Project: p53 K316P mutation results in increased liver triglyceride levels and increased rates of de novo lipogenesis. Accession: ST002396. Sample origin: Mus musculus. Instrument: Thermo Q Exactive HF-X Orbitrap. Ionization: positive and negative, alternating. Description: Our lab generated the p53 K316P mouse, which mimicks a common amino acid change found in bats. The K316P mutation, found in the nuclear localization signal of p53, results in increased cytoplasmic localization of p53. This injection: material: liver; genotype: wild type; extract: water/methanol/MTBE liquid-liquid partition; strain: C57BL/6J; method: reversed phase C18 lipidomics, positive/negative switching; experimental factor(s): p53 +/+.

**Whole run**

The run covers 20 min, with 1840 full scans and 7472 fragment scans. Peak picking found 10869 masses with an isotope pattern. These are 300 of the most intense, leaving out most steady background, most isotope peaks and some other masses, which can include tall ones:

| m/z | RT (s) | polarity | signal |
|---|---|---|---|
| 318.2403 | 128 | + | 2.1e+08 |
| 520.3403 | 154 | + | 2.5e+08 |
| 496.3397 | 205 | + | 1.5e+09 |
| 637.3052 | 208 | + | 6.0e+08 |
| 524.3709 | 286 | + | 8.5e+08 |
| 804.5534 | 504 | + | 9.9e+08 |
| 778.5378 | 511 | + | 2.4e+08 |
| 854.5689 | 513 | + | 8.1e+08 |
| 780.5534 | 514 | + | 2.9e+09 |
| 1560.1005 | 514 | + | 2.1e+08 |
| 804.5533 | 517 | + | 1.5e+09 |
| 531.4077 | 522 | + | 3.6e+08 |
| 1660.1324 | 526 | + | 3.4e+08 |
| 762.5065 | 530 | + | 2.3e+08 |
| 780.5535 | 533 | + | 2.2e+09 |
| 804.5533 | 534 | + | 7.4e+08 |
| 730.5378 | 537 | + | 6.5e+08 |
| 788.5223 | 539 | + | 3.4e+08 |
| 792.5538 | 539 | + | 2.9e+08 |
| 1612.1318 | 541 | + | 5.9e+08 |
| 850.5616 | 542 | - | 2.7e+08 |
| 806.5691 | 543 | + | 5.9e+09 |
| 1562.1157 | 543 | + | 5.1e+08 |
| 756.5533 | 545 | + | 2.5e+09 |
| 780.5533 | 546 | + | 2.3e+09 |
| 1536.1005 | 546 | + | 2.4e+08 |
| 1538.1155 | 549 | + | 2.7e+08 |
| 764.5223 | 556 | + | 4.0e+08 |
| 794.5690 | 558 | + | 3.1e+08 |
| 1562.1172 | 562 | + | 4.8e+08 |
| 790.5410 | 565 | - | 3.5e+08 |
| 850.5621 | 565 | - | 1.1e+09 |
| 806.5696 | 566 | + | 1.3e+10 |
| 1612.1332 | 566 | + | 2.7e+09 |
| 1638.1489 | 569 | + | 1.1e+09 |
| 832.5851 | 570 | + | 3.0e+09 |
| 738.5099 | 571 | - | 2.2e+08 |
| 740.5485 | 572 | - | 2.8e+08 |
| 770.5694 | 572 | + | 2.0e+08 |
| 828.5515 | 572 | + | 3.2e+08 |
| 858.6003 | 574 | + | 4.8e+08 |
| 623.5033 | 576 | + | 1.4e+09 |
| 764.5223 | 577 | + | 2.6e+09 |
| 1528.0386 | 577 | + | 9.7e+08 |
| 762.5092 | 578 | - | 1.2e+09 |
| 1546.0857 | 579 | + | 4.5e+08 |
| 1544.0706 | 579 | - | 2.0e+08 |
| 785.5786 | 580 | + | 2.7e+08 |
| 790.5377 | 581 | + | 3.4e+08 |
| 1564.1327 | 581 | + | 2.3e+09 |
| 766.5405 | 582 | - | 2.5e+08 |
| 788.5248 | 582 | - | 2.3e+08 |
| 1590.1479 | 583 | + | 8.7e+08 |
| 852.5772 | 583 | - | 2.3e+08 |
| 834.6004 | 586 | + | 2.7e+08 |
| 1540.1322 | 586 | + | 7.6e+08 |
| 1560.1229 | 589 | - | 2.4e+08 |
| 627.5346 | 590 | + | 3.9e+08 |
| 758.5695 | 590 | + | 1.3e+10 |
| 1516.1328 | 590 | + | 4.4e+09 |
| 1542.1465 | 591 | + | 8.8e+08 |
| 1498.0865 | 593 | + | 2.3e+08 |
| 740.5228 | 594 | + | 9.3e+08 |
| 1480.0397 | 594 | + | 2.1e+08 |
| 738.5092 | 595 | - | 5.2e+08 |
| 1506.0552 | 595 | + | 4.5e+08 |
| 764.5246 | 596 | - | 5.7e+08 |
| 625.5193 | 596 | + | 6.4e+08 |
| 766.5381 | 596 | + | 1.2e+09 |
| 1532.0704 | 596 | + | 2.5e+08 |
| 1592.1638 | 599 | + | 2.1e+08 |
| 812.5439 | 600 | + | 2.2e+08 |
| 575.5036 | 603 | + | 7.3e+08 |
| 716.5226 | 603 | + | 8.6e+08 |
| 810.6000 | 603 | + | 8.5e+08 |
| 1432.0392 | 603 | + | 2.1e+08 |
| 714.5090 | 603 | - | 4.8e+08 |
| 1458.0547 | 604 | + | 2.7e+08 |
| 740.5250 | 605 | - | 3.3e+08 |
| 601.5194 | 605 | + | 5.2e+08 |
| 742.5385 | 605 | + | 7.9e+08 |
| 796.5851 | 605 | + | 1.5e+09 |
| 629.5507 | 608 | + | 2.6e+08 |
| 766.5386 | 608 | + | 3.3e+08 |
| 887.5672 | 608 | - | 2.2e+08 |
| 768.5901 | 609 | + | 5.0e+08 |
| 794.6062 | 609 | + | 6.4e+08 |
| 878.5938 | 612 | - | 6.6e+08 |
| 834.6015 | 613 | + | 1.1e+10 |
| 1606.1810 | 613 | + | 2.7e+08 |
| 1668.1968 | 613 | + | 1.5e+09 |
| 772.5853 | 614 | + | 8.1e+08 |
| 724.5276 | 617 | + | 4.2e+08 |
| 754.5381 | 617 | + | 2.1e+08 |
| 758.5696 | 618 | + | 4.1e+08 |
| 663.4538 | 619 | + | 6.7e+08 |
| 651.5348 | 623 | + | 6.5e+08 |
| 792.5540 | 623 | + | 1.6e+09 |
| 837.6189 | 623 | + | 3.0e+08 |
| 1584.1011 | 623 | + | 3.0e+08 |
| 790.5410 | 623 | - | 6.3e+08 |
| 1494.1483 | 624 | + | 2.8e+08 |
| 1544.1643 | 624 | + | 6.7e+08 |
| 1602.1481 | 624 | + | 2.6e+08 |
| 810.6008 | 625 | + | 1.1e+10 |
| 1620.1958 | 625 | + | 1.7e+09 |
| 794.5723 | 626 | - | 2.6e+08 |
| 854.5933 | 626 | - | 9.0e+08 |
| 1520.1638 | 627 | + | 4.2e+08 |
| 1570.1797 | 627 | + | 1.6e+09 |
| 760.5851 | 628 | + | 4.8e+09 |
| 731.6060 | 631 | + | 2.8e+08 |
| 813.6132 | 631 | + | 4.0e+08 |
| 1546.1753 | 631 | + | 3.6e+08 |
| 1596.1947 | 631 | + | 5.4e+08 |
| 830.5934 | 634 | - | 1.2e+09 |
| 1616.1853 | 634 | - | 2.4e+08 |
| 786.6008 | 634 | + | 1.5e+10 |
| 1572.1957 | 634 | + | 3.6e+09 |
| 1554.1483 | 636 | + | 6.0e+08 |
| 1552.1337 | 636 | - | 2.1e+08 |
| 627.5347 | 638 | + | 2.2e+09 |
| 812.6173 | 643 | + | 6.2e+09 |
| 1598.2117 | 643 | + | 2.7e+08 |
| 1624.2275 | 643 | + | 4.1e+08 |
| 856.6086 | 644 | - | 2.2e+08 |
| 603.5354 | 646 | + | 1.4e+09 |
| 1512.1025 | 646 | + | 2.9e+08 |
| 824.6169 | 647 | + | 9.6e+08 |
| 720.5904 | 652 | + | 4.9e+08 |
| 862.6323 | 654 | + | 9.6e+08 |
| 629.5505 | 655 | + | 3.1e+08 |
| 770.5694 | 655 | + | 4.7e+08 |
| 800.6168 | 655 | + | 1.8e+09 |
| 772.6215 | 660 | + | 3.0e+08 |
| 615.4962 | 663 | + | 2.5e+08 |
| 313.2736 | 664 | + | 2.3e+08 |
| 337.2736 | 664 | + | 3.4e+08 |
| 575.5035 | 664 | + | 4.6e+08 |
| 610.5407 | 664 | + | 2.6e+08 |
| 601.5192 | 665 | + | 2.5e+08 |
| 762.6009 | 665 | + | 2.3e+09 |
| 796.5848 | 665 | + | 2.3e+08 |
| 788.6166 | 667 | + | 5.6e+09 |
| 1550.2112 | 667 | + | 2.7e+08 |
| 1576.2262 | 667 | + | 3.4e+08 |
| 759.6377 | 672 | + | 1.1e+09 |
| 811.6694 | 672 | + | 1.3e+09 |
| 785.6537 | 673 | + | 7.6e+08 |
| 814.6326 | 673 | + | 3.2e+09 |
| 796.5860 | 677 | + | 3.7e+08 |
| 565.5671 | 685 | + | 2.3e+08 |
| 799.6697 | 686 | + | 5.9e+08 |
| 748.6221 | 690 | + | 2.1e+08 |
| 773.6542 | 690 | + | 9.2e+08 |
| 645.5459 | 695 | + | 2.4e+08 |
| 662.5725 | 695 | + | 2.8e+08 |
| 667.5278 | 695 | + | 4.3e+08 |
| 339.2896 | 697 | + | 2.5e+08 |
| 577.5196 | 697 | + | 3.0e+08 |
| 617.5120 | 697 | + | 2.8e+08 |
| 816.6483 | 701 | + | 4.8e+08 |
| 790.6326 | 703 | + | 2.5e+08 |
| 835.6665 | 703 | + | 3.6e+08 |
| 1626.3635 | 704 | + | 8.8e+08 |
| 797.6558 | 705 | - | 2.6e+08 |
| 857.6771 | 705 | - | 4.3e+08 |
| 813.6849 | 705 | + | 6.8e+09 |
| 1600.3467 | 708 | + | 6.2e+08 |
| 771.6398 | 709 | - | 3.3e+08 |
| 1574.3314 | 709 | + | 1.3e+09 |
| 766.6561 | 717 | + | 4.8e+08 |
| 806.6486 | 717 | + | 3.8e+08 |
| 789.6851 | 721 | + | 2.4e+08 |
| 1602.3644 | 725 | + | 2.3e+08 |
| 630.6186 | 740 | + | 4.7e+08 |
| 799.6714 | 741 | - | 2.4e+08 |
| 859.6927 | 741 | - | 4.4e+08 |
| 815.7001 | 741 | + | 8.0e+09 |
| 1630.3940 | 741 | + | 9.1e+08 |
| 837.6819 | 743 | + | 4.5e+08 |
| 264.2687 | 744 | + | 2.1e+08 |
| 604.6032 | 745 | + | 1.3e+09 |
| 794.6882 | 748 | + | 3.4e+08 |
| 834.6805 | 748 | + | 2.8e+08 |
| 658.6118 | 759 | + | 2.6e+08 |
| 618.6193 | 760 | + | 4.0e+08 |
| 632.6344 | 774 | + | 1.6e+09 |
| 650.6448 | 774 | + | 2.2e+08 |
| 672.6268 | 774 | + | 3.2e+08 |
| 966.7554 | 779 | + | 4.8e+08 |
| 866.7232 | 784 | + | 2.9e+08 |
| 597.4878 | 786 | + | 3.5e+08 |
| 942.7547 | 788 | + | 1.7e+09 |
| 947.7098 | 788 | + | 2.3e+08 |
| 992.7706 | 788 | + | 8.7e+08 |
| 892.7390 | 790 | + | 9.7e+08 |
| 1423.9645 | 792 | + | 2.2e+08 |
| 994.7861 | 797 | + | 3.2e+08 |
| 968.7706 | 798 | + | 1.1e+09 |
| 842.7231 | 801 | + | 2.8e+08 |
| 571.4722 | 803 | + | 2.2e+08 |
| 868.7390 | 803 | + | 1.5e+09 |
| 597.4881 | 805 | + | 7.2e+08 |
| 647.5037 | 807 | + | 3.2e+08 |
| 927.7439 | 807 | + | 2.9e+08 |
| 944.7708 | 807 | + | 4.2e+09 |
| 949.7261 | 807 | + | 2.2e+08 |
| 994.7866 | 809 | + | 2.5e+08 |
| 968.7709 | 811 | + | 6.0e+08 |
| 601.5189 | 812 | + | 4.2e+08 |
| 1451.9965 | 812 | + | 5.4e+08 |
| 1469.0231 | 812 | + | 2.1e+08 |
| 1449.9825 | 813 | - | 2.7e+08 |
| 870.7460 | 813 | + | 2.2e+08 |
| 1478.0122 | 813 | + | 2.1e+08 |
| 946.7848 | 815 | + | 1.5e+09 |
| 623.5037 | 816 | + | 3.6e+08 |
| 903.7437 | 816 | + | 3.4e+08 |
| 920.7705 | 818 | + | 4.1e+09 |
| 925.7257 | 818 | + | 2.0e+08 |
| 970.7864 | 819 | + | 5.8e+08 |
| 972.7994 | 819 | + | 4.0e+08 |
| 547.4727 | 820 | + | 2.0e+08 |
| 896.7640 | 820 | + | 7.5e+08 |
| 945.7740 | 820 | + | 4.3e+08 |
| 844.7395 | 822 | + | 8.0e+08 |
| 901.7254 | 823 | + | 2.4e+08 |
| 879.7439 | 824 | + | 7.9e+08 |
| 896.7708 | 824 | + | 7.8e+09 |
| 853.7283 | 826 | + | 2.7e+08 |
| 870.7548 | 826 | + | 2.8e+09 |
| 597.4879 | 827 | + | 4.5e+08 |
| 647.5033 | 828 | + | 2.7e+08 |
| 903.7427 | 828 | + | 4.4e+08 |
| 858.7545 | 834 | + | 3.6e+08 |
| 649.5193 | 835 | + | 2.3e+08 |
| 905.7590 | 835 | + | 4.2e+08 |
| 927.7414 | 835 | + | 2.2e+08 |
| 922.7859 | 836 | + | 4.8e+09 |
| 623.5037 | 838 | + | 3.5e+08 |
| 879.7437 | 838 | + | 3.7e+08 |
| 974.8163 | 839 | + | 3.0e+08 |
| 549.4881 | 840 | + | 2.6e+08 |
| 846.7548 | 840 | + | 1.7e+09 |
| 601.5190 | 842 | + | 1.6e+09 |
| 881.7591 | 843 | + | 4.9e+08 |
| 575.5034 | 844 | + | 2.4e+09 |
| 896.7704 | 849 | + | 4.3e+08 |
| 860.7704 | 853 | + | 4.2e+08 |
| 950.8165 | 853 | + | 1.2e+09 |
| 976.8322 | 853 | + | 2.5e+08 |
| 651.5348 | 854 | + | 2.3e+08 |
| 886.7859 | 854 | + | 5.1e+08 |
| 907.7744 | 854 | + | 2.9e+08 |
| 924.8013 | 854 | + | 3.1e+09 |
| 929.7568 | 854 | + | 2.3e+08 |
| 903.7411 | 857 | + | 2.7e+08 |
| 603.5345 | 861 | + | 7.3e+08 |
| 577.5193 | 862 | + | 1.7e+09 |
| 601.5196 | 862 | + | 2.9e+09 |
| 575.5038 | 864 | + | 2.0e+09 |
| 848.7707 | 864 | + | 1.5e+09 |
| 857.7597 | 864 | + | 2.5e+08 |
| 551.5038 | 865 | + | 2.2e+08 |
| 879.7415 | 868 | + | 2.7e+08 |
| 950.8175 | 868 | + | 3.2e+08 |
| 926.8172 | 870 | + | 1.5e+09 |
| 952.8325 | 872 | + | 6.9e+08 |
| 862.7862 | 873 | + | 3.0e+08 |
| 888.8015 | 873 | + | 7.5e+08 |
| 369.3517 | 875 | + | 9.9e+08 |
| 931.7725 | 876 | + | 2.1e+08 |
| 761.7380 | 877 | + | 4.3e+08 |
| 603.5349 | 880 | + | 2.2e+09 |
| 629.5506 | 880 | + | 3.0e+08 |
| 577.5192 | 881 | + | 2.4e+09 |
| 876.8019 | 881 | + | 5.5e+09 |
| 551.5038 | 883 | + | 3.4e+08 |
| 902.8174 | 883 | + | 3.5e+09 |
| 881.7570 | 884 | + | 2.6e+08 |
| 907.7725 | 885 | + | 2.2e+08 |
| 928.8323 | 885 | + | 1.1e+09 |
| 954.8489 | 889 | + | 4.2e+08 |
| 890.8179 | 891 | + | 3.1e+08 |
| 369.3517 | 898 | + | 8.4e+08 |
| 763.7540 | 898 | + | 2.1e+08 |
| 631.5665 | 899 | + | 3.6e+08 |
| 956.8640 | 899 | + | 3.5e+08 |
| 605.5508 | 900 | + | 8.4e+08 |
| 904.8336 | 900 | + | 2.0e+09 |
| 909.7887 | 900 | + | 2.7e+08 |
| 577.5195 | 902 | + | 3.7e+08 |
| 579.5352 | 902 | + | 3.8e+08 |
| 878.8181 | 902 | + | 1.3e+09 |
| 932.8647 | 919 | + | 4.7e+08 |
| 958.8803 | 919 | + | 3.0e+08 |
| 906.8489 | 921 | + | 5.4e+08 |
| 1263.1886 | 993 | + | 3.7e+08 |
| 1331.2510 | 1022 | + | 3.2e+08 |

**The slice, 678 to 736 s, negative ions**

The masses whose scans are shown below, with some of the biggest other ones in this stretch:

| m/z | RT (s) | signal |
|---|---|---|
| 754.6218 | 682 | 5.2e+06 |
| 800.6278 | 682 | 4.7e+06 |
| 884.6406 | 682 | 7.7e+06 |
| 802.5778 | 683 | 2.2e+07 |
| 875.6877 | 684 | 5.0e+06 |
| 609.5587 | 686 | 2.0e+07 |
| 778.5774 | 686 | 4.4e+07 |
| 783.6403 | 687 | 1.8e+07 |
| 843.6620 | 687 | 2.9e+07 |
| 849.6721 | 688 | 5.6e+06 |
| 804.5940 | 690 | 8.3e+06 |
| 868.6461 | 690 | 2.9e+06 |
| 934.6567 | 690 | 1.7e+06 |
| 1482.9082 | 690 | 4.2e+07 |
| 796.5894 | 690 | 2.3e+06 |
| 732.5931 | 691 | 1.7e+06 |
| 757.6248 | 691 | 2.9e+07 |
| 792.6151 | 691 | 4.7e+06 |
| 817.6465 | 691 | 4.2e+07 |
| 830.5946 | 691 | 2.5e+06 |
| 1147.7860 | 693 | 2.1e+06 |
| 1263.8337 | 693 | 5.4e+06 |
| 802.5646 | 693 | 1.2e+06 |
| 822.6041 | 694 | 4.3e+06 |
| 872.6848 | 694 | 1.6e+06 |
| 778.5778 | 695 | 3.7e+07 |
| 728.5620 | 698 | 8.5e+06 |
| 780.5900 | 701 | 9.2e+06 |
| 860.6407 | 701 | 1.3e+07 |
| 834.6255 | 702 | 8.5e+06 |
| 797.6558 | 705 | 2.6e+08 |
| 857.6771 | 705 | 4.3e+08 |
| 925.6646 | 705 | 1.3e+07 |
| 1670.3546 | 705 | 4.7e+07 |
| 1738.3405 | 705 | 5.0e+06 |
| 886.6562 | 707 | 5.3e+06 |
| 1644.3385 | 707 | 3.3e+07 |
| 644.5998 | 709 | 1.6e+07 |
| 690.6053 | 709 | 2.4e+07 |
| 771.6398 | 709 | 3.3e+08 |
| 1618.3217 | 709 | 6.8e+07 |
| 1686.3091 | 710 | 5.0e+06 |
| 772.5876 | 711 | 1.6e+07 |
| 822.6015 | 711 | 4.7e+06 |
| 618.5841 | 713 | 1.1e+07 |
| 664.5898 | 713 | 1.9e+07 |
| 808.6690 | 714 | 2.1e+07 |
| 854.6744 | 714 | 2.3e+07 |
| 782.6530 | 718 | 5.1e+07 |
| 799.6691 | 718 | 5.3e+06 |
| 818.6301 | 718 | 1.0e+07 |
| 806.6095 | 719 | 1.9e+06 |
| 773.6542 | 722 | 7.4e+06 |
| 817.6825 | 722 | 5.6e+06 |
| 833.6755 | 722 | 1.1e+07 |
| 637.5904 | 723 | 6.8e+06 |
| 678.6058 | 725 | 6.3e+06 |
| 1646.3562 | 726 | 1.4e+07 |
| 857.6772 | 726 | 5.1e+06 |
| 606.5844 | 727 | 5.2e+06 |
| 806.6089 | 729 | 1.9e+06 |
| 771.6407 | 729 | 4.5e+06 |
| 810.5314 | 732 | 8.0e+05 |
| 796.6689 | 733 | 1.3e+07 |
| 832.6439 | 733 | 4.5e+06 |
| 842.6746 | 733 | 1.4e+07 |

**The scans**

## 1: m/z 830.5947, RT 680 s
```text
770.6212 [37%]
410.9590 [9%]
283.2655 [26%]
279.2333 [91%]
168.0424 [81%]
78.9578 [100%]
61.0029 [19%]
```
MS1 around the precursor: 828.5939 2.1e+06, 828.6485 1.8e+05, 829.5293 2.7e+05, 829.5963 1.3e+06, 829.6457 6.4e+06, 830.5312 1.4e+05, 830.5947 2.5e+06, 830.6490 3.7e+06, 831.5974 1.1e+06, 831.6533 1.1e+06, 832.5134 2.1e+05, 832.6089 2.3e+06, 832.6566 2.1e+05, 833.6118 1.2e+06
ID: The ion is C45H85NO10P-. This scan alone may not settle the call. The spectrum may be mixed.

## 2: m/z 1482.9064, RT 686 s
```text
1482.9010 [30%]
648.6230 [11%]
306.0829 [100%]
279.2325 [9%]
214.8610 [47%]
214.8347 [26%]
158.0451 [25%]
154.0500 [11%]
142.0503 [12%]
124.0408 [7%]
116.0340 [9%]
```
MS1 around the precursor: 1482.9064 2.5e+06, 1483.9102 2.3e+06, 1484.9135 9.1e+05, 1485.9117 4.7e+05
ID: Best ion formula, uncertain: C73H132N3O27-. This scan alone may not settle the call.

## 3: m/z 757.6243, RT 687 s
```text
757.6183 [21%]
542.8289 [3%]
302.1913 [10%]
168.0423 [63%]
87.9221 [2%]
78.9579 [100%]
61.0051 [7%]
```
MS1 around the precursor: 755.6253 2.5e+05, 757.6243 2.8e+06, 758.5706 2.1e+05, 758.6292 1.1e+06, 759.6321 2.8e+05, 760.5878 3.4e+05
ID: Best ion formula, uncertain: C43H86N2O6P-. This ion alone may not settle the call.

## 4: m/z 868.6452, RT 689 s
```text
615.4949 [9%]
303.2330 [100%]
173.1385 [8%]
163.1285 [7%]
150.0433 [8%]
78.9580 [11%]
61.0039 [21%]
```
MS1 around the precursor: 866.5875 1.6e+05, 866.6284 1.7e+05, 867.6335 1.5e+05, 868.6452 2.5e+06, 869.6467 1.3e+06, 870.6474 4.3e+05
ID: Best ion formula, uncertain: C49H91NO9P-.
Fragment ions: m/z 303.2330 C20H31O2- | m/z 615.4949 C39H68O3P-

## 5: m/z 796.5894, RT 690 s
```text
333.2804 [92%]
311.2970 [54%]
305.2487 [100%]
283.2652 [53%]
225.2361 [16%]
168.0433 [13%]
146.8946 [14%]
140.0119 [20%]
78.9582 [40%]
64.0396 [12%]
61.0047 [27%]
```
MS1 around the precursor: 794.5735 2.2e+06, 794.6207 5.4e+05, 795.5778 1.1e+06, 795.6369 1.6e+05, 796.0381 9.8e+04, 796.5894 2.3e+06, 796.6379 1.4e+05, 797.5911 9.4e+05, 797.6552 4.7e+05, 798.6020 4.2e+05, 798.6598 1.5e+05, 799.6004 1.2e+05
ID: phosphatidylethanolamine; PE 40:3; C45H84NO8P; [M-H]-. Sum composition; the individual chains are not resolved.
Fragment ions: m/z 140.0119 C2H7NO4P- | m/z 168.0433 C4H11NO4P- | m/z 283.2652 C18H35O2- | m/z 305.2487 C20H33O2- | m/z 311.2970 C20H39O2- | m/z 333.2804 C22H37O2-

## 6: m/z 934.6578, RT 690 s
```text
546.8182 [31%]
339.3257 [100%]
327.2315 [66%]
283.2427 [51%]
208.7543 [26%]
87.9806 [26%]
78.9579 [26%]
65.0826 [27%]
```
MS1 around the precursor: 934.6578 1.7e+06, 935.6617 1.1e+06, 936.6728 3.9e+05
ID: Best ion formula, uncertain: C53H93NO10P-. This scan alone may not settle the call.

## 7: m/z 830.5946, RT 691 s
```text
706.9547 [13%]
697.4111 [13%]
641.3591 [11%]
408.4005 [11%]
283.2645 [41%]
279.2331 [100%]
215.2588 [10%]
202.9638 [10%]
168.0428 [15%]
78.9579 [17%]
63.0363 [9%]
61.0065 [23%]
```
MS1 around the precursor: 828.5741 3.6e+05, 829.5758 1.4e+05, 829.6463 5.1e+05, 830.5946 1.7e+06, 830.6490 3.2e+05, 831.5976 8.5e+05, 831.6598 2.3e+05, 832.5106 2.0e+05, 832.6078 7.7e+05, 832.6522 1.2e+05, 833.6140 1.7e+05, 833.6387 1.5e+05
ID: The ion is C45H85NO10P-. Likely class: Glycerophospholipids.
Fragment ions: m/z 168.0428 C4H11NO4P- | m/z 279.2331 C18H31O2- | m/z 283.2645 C18H35O2-

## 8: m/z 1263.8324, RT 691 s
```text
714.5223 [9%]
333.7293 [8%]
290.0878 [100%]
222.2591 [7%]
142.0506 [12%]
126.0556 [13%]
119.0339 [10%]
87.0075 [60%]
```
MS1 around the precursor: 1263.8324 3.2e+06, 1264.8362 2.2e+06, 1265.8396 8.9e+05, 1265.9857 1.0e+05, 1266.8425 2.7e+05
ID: Best ion formula, uncertain: C65H119N2O21-. This scan alone may not settle the call.

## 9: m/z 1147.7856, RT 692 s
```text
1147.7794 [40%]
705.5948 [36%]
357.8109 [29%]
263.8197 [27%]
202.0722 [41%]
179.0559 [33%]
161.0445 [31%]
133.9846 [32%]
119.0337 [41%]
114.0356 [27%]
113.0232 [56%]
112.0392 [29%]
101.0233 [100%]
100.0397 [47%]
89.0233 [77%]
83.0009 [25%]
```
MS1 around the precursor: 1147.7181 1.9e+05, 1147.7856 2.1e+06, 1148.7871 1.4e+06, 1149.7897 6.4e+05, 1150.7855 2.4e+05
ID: Best ion formula, uncertain: C60H111N2O18-. This scan alone may not settle the call.

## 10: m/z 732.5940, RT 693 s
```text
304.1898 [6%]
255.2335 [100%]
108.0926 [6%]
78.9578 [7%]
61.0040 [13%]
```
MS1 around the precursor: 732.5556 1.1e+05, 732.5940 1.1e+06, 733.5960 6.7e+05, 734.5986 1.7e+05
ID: Tentatively the lipid PC O-33:0 (C41H84NO7P, [M-H]-). This ion alone may not settle the call.
Fragment ions: m/z 255.2335 C16H31O2-

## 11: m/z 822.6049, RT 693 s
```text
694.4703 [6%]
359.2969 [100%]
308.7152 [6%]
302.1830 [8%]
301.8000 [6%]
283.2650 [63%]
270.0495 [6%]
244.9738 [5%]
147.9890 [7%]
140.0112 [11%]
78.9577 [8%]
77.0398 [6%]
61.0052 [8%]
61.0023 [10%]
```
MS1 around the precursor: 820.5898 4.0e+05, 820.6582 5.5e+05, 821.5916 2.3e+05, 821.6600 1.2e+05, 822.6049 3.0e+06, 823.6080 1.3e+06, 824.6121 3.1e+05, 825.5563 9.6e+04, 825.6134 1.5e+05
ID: Fragments are those of a phosphatidylethanolamine. Mass fits PE 18:0_24:4, C47H86NO8P, as [M-H]-. Chain lengths come from the fragments; sn-positions and double-bond positions are open.
Fragment ions: m/z 77.0398 C6H5- | m/z 140.0112 C6H4O4-• | m/z 283.2650 C18H35O2- | m/z 359.2969 C24H39O2-

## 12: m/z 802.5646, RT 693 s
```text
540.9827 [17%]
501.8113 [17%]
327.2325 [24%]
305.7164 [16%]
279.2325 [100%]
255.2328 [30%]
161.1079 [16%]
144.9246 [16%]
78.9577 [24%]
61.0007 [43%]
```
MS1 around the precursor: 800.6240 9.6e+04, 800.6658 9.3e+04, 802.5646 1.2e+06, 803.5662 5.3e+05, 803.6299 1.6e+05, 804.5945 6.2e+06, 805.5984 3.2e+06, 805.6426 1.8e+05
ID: The ion is C43H81NO10P-. This scan alone may not settle the call.

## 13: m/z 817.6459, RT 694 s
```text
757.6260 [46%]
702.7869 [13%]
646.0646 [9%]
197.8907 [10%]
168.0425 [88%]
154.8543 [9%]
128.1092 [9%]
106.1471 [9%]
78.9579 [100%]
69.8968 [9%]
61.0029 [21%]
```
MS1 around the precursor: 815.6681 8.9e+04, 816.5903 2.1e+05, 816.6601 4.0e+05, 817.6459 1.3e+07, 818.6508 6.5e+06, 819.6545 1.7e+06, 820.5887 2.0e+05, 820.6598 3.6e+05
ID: [M+HCOO]- of SM 39:1;O2, C44H89N2O6P (rule-based lipid annotation).
Fragment ions: m/z 128.1092 C7H14NO- | m/z 168.0425 C8H8O4-• | m/z 757.6260 C43H86N2O6P- (loss of C2H4O2)

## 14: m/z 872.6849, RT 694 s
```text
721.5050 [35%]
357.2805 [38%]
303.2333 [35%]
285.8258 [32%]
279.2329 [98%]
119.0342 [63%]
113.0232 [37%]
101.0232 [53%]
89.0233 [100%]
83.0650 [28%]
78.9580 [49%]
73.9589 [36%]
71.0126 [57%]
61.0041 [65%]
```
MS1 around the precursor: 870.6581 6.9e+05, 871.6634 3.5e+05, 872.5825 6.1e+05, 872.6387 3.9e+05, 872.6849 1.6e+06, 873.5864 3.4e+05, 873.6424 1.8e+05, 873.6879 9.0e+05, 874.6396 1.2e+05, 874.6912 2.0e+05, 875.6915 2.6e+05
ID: Best ion formula, uncertain: C49H94NO11-.

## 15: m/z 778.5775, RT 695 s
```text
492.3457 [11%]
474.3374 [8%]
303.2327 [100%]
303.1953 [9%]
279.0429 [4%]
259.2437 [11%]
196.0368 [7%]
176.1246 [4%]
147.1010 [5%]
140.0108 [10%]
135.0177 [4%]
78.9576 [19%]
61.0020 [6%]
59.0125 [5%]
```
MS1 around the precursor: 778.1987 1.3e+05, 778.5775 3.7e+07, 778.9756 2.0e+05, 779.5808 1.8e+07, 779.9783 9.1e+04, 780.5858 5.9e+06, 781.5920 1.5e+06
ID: The ion is C45H81NO7P-.

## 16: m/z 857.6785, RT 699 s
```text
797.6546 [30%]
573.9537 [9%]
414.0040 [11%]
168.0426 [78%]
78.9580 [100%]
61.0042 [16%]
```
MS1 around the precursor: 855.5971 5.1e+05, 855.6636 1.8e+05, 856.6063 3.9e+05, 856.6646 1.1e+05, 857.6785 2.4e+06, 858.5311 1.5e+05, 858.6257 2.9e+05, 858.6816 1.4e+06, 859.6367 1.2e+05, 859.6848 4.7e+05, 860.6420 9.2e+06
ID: Fragments are those of a sphingomyelin. Mass fits SM 42:2;O2, C47H93N2O6P, as [M+HCOO]-. Only the total of carbons and double bonds is known.
Fragment ions: m/z 168.0426 C8H8O4-• | m/z 797.6546 C46H90N2O6P- (loss of C2H4O2)

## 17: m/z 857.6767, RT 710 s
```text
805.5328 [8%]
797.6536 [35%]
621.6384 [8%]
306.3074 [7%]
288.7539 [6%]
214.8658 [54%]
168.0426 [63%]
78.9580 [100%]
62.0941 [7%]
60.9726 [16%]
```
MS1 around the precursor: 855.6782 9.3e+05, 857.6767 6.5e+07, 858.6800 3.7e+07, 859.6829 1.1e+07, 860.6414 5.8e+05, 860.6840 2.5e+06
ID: Level 3: SM 42:2;O2 | C47H93N2O6P | [M+HCOO]-. Only the total of carbons and double bonds is known.
Fragment ions: m/z 168.0426 C8H8O4-• | m/z 621.6384 C45H81-

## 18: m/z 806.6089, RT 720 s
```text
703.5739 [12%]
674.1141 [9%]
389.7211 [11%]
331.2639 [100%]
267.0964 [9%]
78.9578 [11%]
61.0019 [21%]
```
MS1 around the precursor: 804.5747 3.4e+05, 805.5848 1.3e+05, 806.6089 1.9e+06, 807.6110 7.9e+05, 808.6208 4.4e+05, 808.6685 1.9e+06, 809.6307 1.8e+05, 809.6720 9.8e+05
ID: Best ion formula, uncertain: C47H85NO7P-. This scan alone may not settle the call.

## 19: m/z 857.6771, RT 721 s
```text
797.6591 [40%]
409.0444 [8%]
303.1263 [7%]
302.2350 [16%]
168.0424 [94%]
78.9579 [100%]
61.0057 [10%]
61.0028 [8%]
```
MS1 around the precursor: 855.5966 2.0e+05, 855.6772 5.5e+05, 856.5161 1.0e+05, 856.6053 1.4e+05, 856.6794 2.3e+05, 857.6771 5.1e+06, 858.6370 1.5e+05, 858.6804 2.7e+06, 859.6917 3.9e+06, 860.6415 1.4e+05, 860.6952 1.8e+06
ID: [M+HCOO]- of SM 42:2;O2, C47H93N2O6P (rule-based lipid annotation). Sum composition; the individual chains are not resolved.
Fragment ions: m/z 302.2350 C16H32NO4- | m/z 797.6591 C46H90N2O6P- (loss of C2H4O2)

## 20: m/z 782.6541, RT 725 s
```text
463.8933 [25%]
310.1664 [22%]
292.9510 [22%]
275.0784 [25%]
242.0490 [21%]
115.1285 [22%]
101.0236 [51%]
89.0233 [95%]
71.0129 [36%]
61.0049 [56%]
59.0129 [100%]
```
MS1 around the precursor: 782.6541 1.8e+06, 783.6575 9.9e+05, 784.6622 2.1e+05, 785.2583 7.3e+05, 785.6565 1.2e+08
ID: The ion is C46H88NO8-. This scan alone may not settle the call.

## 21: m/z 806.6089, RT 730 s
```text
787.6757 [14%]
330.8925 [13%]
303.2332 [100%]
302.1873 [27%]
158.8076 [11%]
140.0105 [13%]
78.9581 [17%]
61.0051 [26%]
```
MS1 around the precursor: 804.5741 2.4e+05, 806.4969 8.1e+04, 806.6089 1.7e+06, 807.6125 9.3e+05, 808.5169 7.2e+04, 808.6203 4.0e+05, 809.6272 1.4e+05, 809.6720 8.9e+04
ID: Best ion formula, uncertain: C47H85NO7P-. This scan alone may not settle the call.

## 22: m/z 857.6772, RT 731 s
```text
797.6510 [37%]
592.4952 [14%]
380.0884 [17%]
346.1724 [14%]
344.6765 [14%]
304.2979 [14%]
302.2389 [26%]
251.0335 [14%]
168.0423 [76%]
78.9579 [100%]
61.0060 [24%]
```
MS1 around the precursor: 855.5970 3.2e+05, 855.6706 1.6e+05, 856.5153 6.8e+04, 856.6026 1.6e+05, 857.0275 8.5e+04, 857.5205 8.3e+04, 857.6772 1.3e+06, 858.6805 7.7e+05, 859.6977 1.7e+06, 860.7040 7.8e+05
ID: Best ion formula, uncertain: C48H94N2O8P-. This scan alone may not settle the call.

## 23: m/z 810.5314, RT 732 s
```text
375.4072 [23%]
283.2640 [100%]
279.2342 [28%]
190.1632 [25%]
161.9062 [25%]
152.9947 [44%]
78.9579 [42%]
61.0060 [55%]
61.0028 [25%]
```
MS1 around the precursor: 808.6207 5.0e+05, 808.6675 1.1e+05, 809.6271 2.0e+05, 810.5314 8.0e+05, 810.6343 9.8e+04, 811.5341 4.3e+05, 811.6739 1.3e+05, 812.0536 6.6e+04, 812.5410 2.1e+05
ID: The ion is C44H77NO10P-. This scan alone may not settle the call.

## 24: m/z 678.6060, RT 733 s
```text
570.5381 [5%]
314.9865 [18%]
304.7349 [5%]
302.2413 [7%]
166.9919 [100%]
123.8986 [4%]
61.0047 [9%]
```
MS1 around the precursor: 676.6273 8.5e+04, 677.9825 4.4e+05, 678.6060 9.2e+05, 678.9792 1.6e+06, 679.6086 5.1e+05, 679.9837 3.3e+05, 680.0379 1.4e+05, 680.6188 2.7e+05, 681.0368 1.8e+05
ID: Best ion formula, uncertain: C42H80NO5-. This ion alone may not settle the call. Much of the strong signal is not assigned to this ion. The spectrum may be mixed.

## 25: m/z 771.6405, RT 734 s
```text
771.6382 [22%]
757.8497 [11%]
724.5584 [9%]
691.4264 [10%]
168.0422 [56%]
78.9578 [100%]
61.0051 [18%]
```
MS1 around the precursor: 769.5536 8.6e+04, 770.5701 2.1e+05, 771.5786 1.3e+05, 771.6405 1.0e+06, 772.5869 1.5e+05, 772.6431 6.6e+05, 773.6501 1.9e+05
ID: Best ion formula, uncertain: C44H88N2O6P-. This scan alone may not settle the call.

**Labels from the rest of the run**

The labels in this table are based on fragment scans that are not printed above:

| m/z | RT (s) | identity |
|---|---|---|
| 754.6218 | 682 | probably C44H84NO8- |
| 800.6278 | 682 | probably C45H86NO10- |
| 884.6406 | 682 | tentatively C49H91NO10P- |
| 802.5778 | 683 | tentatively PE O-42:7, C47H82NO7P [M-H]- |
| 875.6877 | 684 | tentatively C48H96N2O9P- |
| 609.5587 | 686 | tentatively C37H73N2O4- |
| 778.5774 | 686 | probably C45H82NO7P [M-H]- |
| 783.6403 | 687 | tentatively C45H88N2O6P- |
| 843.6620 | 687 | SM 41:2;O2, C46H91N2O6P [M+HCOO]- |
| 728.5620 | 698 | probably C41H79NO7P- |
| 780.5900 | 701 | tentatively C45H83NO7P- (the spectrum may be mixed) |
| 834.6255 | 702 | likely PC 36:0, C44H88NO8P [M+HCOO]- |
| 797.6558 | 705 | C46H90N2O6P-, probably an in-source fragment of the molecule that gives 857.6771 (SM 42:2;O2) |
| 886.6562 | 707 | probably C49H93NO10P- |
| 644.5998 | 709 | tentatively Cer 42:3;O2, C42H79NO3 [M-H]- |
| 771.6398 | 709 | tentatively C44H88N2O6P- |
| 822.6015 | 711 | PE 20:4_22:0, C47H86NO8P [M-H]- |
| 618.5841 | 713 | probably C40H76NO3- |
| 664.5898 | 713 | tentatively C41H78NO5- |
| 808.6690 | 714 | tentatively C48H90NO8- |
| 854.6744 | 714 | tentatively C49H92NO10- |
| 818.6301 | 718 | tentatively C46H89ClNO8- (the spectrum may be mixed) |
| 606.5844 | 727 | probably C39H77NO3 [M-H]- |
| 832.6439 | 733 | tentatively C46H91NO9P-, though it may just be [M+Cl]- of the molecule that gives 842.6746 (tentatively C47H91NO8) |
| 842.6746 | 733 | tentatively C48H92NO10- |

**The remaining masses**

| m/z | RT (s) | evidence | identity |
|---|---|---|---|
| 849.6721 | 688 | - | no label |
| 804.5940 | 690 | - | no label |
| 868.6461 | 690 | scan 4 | tentatively C49H91NO9P- |
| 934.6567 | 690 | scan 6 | tentatively C53H93NO10P- |
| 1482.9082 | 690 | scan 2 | tentatively C73H132N3O27- |
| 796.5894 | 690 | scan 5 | PE 40:3, C45H84NO8P [M-H]- |
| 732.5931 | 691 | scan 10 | tentatively PC O-33:0, C41H84NO7P [M-H]- |
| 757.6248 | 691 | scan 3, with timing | C43H86N2O6P-, probably an in-source fragment of the molecule that gives 817.6465 (SM 39:1;O2) |
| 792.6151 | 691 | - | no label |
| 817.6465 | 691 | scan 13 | SM 39:1;O2, C44H89N2O6P [M+HCOO]- |
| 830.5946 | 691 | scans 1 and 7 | probably C45H85NO10P- (the spectrum may be mixed) |
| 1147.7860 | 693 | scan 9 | tentatively C60H111N2O18- |
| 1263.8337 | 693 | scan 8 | tentatively C65H119N2O21- |
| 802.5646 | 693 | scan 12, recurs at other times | probably C43H81NO10P- (perhaps background, or a peak's tail) |
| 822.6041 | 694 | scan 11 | PE 18:0_24:4, C47H86NO8P [M-H]- |
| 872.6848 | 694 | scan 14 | tentatively C49H94NO11- |
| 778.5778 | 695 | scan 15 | probably C45H81NO7P- |
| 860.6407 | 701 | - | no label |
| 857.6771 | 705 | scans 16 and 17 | SM 42:2;O2, C47H93N2O6P [M+HCOO]- |
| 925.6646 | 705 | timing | probably [M+HCOO+HCOONa]- of the molecule that gives 857.6771 (SM 42:2;O2) |
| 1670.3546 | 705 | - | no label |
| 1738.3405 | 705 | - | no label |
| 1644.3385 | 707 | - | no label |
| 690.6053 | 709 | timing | probably [M+HCOO]- of the molecule that gives 644.5998 (tentatively Cer 42:3;O2) |
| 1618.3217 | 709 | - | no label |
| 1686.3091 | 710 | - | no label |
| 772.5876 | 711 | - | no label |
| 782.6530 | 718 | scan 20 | probably C46H88NO8- |
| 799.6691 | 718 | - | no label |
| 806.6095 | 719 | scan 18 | tentatively C47H85NO7P- |
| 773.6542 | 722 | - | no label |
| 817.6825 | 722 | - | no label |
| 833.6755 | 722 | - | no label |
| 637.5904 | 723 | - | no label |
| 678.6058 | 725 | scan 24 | tentatively C42H80NO5- (the spectrum may be mixed) |
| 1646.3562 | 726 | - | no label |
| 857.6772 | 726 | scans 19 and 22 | SM 42:2;O2, C47H93N2O6P [M+HCOO]- |
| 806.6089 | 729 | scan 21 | tentatively C47H85NO7P- |
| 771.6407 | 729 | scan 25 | tentatively C44H88N2O6P- |
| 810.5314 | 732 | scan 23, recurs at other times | probably C44H77NO10P- (perhaps background, or a peak's tail) |
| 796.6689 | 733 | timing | probably [M-H]- of the molecule that gives 842.6746 (tentatively C47H91NO8) |

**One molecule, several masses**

- At 691 s, 2 masses probably come from one molecule, SM 39:1;O2 (C44H89N2O6P): 817.6465 [M+HCOO]- and 757.6248 fragment.
- At 705 s, 3 masses probably come from one molecule, SM 42:2;O2 (C47H93N2O6P): 857.6771 [M+HCOO]-, 925.6646 [M+HCOO+HCOONa]- and 797.6558 fragment.
- At 709 s, 2 masses probably come from one molecule, tentatively Cer 42:3;O2 (C42H79NO3): 644.5998 [M-H]- and 690.6053 [M+HCOO]-.
- At 733 s, 2 masses probably come from one molecule, C47H91NO8: 842.6746 [M+HCOO]- and 796.6689 [M-H]-.